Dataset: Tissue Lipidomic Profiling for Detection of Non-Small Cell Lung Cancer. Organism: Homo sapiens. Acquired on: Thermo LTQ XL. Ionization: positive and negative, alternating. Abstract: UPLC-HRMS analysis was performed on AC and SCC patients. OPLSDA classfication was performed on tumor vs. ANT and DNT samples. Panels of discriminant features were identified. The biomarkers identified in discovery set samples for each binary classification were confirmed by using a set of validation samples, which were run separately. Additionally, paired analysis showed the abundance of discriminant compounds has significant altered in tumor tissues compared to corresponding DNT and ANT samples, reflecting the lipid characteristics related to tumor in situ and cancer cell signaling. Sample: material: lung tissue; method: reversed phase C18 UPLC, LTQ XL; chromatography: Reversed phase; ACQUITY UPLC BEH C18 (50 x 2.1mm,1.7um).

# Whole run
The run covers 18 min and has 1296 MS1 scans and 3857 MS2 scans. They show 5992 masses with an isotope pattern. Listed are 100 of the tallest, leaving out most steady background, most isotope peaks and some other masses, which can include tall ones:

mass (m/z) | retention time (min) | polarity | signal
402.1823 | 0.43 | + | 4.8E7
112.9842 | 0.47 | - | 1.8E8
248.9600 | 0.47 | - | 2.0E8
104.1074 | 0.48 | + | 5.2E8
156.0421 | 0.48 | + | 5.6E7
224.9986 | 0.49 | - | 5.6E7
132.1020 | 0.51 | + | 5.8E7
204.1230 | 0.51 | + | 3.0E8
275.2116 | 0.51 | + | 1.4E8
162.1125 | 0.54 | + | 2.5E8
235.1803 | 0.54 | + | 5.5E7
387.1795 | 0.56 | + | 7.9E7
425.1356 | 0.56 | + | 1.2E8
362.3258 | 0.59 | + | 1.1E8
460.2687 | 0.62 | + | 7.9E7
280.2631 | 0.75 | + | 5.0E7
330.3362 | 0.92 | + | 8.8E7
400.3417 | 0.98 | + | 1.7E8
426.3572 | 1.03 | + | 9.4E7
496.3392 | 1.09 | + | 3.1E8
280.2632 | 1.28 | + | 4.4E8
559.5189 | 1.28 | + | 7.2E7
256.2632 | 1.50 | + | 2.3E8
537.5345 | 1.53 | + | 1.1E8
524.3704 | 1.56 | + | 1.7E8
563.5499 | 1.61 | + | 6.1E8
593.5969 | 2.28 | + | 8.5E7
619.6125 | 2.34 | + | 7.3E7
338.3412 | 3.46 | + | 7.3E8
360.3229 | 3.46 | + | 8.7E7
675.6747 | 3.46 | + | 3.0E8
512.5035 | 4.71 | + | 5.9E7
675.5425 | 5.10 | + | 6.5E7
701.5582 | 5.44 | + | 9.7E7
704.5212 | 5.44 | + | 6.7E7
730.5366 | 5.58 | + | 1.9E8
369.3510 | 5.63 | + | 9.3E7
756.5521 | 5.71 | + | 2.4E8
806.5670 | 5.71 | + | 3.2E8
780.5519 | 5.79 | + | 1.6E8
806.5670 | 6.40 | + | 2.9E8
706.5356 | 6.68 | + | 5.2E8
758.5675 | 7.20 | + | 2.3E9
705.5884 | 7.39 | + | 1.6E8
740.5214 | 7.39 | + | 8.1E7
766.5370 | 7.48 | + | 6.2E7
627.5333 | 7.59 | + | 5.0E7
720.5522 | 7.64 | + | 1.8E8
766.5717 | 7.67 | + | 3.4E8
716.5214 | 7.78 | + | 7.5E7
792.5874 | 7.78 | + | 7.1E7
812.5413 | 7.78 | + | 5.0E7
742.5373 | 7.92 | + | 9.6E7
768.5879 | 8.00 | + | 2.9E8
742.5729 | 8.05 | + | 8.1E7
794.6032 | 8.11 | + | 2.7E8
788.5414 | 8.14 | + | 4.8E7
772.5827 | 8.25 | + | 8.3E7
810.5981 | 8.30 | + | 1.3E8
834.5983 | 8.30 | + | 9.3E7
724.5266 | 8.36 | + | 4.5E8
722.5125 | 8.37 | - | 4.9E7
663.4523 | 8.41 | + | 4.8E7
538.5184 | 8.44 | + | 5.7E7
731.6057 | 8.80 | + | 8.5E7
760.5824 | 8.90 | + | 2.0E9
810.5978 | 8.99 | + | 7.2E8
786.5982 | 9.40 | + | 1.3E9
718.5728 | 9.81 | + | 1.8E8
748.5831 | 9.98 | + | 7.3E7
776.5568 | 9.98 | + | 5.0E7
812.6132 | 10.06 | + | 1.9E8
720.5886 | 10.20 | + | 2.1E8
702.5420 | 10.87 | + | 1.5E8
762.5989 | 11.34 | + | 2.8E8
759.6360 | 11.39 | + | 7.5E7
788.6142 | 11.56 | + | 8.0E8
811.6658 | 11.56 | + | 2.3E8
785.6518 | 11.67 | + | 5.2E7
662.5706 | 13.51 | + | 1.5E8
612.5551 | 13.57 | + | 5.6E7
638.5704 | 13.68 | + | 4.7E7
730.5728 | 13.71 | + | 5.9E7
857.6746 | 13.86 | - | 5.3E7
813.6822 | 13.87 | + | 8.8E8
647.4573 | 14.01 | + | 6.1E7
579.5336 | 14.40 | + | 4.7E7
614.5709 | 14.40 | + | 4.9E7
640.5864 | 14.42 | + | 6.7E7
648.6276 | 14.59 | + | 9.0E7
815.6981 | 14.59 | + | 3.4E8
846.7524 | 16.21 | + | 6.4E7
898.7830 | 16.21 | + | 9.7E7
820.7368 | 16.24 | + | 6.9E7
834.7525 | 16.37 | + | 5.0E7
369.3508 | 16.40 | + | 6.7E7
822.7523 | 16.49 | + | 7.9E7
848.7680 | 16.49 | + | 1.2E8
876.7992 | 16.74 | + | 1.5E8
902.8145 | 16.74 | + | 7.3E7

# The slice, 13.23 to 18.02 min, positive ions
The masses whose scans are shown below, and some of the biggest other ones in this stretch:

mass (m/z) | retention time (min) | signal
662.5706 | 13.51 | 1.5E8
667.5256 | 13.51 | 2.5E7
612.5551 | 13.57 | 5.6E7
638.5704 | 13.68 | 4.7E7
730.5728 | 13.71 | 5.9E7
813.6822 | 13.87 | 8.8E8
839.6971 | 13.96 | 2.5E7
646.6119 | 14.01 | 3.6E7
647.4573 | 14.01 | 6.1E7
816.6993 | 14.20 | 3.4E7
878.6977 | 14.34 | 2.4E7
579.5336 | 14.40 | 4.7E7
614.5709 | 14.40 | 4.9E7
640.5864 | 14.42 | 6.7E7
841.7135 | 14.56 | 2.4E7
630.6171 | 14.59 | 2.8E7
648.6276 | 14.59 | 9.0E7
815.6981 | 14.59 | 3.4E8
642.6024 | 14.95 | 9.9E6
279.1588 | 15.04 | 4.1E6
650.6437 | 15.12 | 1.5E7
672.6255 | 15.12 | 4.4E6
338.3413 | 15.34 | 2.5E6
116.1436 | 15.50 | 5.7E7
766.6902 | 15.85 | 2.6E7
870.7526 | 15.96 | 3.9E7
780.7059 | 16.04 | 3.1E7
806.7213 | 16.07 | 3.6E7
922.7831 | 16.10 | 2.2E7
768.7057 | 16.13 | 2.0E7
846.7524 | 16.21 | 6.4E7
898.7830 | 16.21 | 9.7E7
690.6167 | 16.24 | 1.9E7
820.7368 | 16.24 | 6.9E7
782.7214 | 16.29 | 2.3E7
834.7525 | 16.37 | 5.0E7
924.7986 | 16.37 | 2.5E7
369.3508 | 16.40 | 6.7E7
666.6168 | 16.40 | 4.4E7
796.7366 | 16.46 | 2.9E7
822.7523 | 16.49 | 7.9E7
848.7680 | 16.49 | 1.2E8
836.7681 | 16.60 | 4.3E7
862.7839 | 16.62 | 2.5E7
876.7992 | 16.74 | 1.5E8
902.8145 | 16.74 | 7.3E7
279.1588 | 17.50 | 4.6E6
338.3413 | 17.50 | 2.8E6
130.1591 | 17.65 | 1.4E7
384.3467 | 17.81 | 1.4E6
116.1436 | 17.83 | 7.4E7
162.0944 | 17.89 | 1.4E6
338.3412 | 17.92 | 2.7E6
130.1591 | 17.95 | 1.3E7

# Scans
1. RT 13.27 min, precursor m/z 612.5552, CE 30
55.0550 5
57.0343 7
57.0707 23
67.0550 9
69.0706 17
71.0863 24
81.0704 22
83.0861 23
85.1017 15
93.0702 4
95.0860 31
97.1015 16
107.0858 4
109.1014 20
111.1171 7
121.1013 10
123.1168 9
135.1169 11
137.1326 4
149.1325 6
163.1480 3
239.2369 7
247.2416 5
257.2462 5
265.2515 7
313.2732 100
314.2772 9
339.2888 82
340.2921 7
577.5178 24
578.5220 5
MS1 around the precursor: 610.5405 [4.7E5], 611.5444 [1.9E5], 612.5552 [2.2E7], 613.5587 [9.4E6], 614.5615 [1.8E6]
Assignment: The fragments point to diacylglycerol: DG 16:0_18:1, C37H70O5, [M+NH4]+. Chain lengths come from the fragments; sn-positions and double-bond positions are open.

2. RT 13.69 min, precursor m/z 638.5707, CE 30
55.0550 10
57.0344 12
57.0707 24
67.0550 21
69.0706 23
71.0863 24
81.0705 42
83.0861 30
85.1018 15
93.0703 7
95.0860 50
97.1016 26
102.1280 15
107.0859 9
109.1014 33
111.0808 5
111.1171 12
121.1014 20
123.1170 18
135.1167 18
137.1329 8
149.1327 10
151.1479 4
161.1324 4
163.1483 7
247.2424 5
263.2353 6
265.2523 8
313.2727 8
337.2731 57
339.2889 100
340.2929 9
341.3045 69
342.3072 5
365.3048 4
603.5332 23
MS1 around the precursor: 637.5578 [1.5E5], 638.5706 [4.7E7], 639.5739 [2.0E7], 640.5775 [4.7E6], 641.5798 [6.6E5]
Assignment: Composition C39H76NO5+; not identified further. (p = 1.00) Class: Glycerolipids.

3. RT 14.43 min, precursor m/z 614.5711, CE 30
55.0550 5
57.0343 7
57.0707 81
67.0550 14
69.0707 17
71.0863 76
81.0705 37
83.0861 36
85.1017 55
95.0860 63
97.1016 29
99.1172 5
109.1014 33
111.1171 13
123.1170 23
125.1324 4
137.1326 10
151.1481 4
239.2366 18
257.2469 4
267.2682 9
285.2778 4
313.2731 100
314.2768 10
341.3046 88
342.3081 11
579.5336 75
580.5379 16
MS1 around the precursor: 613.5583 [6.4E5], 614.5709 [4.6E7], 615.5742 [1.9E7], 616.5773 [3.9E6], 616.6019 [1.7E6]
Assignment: diacylglycerol; DG 16:0_18:0; C37H72O5; [M+NH4]+.

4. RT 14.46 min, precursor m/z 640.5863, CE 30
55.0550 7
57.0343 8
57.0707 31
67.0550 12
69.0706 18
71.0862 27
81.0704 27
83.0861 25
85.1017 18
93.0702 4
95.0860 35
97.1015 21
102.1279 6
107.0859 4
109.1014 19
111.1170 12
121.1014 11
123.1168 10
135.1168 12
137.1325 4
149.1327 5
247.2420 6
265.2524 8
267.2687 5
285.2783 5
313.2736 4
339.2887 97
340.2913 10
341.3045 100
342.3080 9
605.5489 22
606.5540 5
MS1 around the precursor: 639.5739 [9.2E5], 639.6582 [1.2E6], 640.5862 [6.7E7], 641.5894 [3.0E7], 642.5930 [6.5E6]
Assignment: [M+NH4]+ of DG 18:0_18:1, C39H74O5 (rule-based lipid annotation).

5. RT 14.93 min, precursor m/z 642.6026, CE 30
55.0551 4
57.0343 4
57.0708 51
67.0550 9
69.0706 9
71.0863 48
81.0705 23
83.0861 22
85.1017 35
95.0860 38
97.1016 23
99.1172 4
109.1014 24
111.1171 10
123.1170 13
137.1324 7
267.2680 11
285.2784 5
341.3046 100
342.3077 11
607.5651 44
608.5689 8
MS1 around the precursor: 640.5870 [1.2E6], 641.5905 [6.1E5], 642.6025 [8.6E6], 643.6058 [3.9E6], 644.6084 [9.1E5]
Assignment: The fragments point to diacylglycerol: DG 18:0_18:0, C39H76O5, [M+NH4]+.

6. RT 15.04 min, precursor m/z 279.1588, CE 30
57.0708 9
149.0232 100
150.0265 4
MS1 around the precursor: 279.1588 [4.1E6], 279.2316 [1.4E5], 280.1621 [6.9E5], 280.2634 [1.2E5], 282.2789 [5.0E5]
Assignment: C16H23O4+; most likely C16H22O4 as [M+H]+. No structure assigned. (p = 1.00) Class: Benzene and substituted derivatives.

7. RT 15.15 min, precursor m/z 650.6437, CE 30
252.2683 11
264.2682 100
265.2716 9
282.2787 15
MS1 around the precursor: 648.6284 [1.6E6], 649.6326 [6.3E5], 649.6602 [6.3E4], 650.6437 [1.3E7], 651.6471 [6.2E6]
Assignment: ceramide; Cer 18:1;O2/24:0; C42H83NO3; [M+H]+.

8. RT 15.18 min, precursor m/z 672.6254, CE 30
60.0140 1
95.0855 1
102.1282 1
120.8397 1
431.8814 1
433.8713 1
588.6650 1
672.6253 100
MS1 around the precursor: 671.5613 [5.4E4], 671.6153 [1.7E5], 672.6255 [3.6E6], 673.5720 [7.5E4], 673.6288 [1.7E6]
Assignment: Elutes with scan 7, and together they fit one molecule, C42H83NO3, as [M+H]+ there and [M+Na]+ here. That would make the ion C42H83NNaO3+.

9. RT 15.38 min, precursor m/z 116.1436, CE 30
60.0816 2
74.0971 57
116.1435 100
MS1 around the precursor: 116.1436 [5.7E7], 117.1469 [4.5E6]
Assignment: Neutral losses: C3H6 to 74.0971. C7H18N+; most likely C7H17N as [M+H]+. No structure assigned. (p = 0.89). Class: Organonitrogen compounds.
Chance of each structure for C7H17N [M+H]+:
- Butylisopropylamine, CCCCNC(C)C: 0.09
- methanidyl(dipropyl)azanium, [CH2-][NH+](CCC)CCC: 0.03
- other: 0.88

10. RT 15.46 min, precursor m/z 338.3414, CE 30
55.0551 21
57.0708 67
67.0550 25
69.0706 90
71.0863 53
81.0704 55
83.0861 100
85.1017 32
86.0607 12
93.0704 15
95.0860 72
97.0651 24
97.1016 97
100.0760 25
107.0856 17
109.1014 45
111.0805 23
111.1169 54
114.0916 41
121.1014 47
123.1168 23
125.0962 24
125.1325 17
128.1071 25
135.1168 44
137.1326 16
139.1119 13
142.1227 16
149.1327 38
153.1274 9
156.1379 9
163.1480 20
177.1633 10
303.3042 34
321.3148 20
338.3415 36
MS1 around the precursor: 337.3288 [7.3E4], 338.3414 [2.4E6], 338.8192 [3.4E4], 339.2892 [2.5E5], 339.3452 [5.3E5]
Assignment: Neutral losses: NH3 to 321.3148, H2O + NH3 to 303.3042. C22H44NO+; most likely C22H43NO as [M+H]+. No structure assigned. (p = 0.95) Class: Fatty Acyls.

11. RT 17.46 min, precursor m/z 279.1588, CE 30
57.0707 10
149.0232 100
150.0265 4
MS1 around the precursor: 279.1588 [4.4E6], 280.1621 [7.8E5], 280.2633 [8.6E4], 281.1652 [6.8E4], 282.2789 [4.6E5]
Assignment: C16H23O4+; most likely C16H22O4 as [M+H]+. No structure assigned. (p = 1.00) Class: Benzene and substituted derivatives.

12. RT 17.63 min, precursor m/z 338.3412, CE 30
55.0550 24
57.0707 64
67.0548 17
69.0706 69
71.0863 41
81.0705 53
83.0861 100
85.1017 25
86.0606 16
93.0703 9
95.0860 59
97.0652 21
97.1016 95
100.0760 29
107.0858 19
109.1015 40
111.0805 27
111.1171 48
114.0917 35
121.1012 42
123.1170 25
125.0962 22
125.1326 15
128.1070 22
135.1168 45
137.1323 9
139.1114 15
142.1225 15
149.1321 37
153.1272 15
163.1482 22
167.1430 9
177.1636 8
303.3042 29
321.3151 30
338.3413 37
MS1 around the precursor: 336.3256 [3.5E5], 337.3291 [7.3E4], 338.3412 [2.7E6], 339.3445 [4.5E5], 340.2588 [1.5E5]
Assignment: Neutral losses: NH3 to 321.3151, H2O + NH3 to 303.3042. C22H44NO+; most likely C22H43NO as [M+H]+. No structure assigned. (p = 0.95) Class: Fatty Acyls.

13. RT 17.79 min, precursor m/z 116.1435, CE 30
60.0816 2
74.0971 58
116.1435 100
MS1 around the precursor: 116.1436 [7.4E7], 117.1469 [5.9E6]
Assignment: Neutral losses: C3H6 to 74.0971. C7H18N+; most likely C7H17N as [M+H]+. No structure assigned. (p = 0.89). Class: Organonitrogen compounds.
Chance of each structure for C7H17N [M+H]+:
- Butylisopropylamine, CCCCNC(C)C: 0.09
- methanidyl(dipropyl)azanium, [CH2-][NH+](CCC)CCC: 0.03
- other: 0.88

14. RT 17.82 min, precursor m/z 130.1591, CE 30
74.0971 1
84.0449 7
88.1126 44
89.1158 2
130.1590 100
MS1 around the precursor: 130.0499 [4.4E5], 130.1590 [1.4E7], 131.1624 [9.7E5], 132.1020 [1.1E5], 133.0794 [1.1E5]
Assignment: Composition C8H20N+; not identified further. (p = 1.00) Class: Organonitrogen compounds.

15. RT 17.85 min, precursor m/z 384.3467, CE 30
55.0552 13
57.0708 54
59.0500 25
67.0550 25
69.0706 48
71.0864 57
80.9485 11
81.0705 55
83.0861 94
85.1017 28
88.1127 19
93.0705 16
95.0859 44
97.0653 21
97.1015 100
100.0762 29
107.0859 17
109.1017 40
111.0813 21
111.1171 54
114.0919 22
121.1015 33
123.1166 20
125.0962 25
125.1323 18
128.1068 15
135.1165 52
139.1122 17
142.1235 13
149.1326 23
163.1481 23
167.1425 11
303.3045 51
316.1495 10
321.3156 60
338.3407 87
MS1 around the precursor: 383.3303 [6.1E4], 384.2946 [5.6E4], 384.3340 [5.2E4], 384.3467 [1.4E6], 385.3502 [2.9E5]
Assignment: C23H46NO3+; most likely C23H45NO3 as [M+H]+. No structure assigned. (p = 0.94).
Chance of each structure for C23H45NO3 [M+H]+:
- 23-amino-23-oxotricosanoic acid, NC(=O)CCCCCCCCCCCCCCCCCCCCCC(=O)O: 0.14
- other: 0.86

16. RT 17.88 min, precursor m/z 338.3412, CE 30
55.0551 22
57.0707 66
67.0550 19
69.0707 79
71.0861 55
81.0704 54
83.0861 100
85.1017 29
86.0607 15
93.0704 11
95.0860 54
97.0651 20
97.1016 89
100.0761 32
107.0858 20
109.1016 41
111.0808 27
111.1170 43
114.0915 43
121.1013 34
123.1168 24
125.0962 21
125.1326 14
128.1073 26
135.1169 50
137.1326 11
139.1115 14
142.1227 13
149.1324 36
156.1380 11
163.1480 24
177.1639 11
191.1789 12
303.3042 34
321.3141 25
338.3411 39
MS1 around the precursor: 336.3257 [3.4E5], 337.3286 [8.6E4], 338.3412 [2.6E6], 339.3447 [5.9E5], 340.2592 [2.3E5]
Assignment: Composition C22H44NO+; not identified further. (p = 1.00) Class: Fatty Acyls.

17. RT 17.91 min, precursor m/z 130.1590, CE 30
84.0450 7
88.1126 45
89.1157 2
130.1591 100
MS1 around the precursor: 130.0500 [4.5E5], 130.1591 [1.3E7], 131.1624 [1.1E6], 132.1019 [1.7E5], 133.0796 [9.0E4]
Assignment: Composition C8H20N+; not identified further. (p = 1.00) Class: Organonitrogen compounds.

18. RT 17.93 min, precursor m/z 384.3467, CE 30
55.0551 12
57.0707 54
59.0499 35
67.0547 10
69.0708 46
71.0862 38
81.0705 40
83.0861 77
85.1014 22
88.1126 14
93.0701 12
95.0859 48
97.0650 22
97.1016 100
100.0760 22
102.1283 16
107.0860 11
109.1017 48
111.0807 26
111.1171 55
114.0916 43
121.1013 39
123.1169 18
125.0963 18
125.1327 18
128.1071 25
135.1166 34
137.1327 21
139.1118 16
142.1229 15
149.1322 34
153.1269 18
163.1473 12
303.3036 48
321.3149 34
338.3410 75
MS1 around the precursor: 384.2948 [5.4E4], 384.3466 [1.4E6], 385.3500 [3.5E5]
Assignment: C23H46NO3+; most likely C23H45NO3 as [M+H]+. No structure assigned. (p = 0.94).
Chance of each structure for C23H45NO3 [M+H]+:
- 23-amino-23-oxotricosanoic acid, NC(=O)CCCCCCCCCCCCCCCCCCCCCC(=O)O: 0.14
- other: 0.86

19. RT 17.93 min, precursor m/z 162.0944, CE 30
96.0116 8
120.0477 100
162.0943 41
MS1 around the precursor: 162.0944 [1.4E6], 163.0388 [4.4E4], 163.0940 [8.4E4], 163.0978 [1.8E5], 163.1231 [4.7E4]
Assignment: Composition C7H16NOS+; not identified further. (p = 0.98)

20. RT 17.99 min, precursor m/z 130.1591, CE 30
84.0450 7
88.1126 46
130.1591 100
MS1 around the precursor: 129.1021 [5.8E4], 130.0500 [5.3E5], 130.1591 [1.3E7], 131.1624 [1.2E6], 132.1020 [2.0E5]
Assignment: Composition C8H20N+; not identified further. (p = 1.00) Class: Organonitrogen compounds.

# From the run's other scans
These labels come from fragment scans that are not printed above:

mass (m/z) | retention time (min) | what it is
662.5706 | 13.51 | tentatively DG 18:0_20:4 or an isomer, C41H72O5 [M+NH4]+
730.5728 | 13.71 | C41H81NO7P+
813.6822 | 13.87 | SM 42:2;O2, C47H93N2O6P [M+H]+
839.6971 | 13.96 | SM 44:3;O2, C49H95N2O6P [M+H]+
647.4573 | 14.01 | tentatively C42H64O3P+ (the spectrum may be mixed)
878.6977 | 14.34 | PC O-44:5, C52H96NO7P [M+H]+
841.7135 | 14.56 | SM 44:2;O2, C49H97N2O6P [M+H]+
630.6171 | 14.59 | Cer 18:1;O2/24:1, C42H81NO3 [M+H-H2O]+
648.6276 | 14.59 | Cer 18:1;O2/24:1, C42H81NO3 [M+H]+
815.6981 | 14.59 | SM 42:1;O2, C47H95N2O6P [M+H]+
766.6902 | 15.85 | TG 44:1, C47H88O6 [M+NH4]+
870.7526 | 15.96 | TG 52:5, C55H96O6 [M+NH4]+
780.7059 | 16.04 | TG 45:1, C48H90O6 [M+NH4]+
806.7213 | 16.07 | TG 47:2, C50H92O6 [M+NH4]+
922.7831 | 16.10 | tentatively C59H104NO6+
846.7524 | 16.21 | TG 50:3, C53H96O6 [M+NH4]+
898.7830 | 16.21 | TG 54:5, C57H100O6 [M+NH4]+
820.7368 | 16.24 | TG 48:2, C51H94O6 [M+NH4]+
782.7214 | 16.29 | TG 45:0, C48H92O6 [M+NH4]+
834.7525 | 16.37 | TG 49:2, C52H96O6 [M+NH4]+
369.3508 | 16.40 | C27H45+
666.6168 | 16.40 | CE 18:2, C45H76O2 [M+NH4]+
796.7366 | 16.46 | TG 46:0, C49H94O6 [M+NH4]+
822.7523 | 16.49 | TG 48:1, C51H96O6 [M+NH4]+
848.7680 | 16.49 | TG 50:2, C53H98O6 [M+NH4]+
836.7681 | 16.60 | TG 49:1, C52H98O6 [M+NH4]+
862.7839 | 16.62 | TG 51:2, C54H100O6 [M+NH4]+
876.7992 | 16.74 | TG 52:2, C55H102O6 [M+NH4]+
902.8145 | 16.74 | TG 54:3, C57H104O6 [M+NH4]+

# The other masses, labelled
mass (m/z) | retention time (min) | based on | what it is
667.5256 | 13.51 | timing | probably [M+Na]+ of the molecule that gives 662.5706 (tentatively DG 18:0_20:4 or an isomer)
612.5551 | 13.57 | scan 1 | DG 16:0_18:1, C37H70O5 [M+NH4]+
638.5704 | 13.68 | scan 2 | C39H76NO5+
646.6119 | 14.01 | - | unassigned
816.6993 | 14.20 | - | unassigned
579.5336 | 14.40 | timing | probably [M+H-H2O]+ of the molecule that gives 614.5709 (DG 16:0_18:0)
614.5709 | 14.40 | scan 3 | DG 16:0_18:0, C37H72O5 [M+NH4]+
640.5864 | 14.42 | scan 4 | DG 18:0_18:1, C39H74O5 [M+NH4]+
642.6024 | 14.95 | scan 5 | DG 18:0_18:0, C39H76O5 [M+NH4]+
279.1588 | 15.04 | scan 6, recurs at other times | probably C16H22O4 [M+H]+ (perhaps background, or a peak's tail)
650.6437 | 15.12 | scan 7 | Cer 18:1;O2/24:0, C42H83NO3 [M+H]+
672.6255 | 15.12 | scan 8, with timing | probably [M+Na]+ of the molecule that gives 650.6437 (Cer 18:1;O2/24:0)
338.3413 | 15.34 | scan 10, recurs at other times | probably C22H43NO [M+H]+ (perhaps background, or a peak's tail)
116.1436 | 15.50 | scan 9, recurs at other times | probably C7H17N [M+H]+ (perhaps background, or a peak's tail)
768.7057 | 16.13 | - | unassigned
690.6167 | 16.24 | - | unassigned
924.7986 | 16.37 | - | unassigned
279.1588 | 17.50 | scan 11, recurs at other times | probably C16H22O4 [M+H]+ (perhaps background, or a peak's tail)
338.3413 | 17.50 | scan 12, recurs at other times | probably C22H43NO [M+H]+ (perhaps background, or a peak's tail)
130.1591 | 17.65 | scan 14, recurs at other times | C8H20N+ (perhaps background, or a peak's tail)
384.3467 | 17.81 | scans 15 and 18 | probably C23H45NO3 [M+H]+
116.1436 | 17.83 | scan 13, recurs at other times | probably C7H17N [M+H]+ (perhaps background, or a peak's tail)
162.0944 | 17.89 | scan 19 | C7H16NOS+
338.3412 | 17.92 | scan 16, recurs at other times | C22H44NO+ (perhaps background, or a peak's tail)
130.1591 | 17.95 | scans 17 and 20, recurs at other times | C8H20N+ (perhaps background, or a peak's tail)

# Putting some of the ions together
- At 13.51 min, 2 masses probably come from one molecule, tentatively DG 18:0_20:4 or an isomer (C41H72O5): 662.5706 [M+NH4]+ and 667.5256 [M+Na]+.
- At 14.40 min, 2 masses probably come from one molecule, DG 16:0_18:0 (C37H72O5): 614.5709 [M+NH4]+ and 579.5336 [M+H-H2O]+.
- At 15.12 min, 2 masses probably come from one molecule, Cer 18:1;O2/24:0 (C42H83NO3): 650.6437 [M+H]+ and 672.6255 [M+Na]+.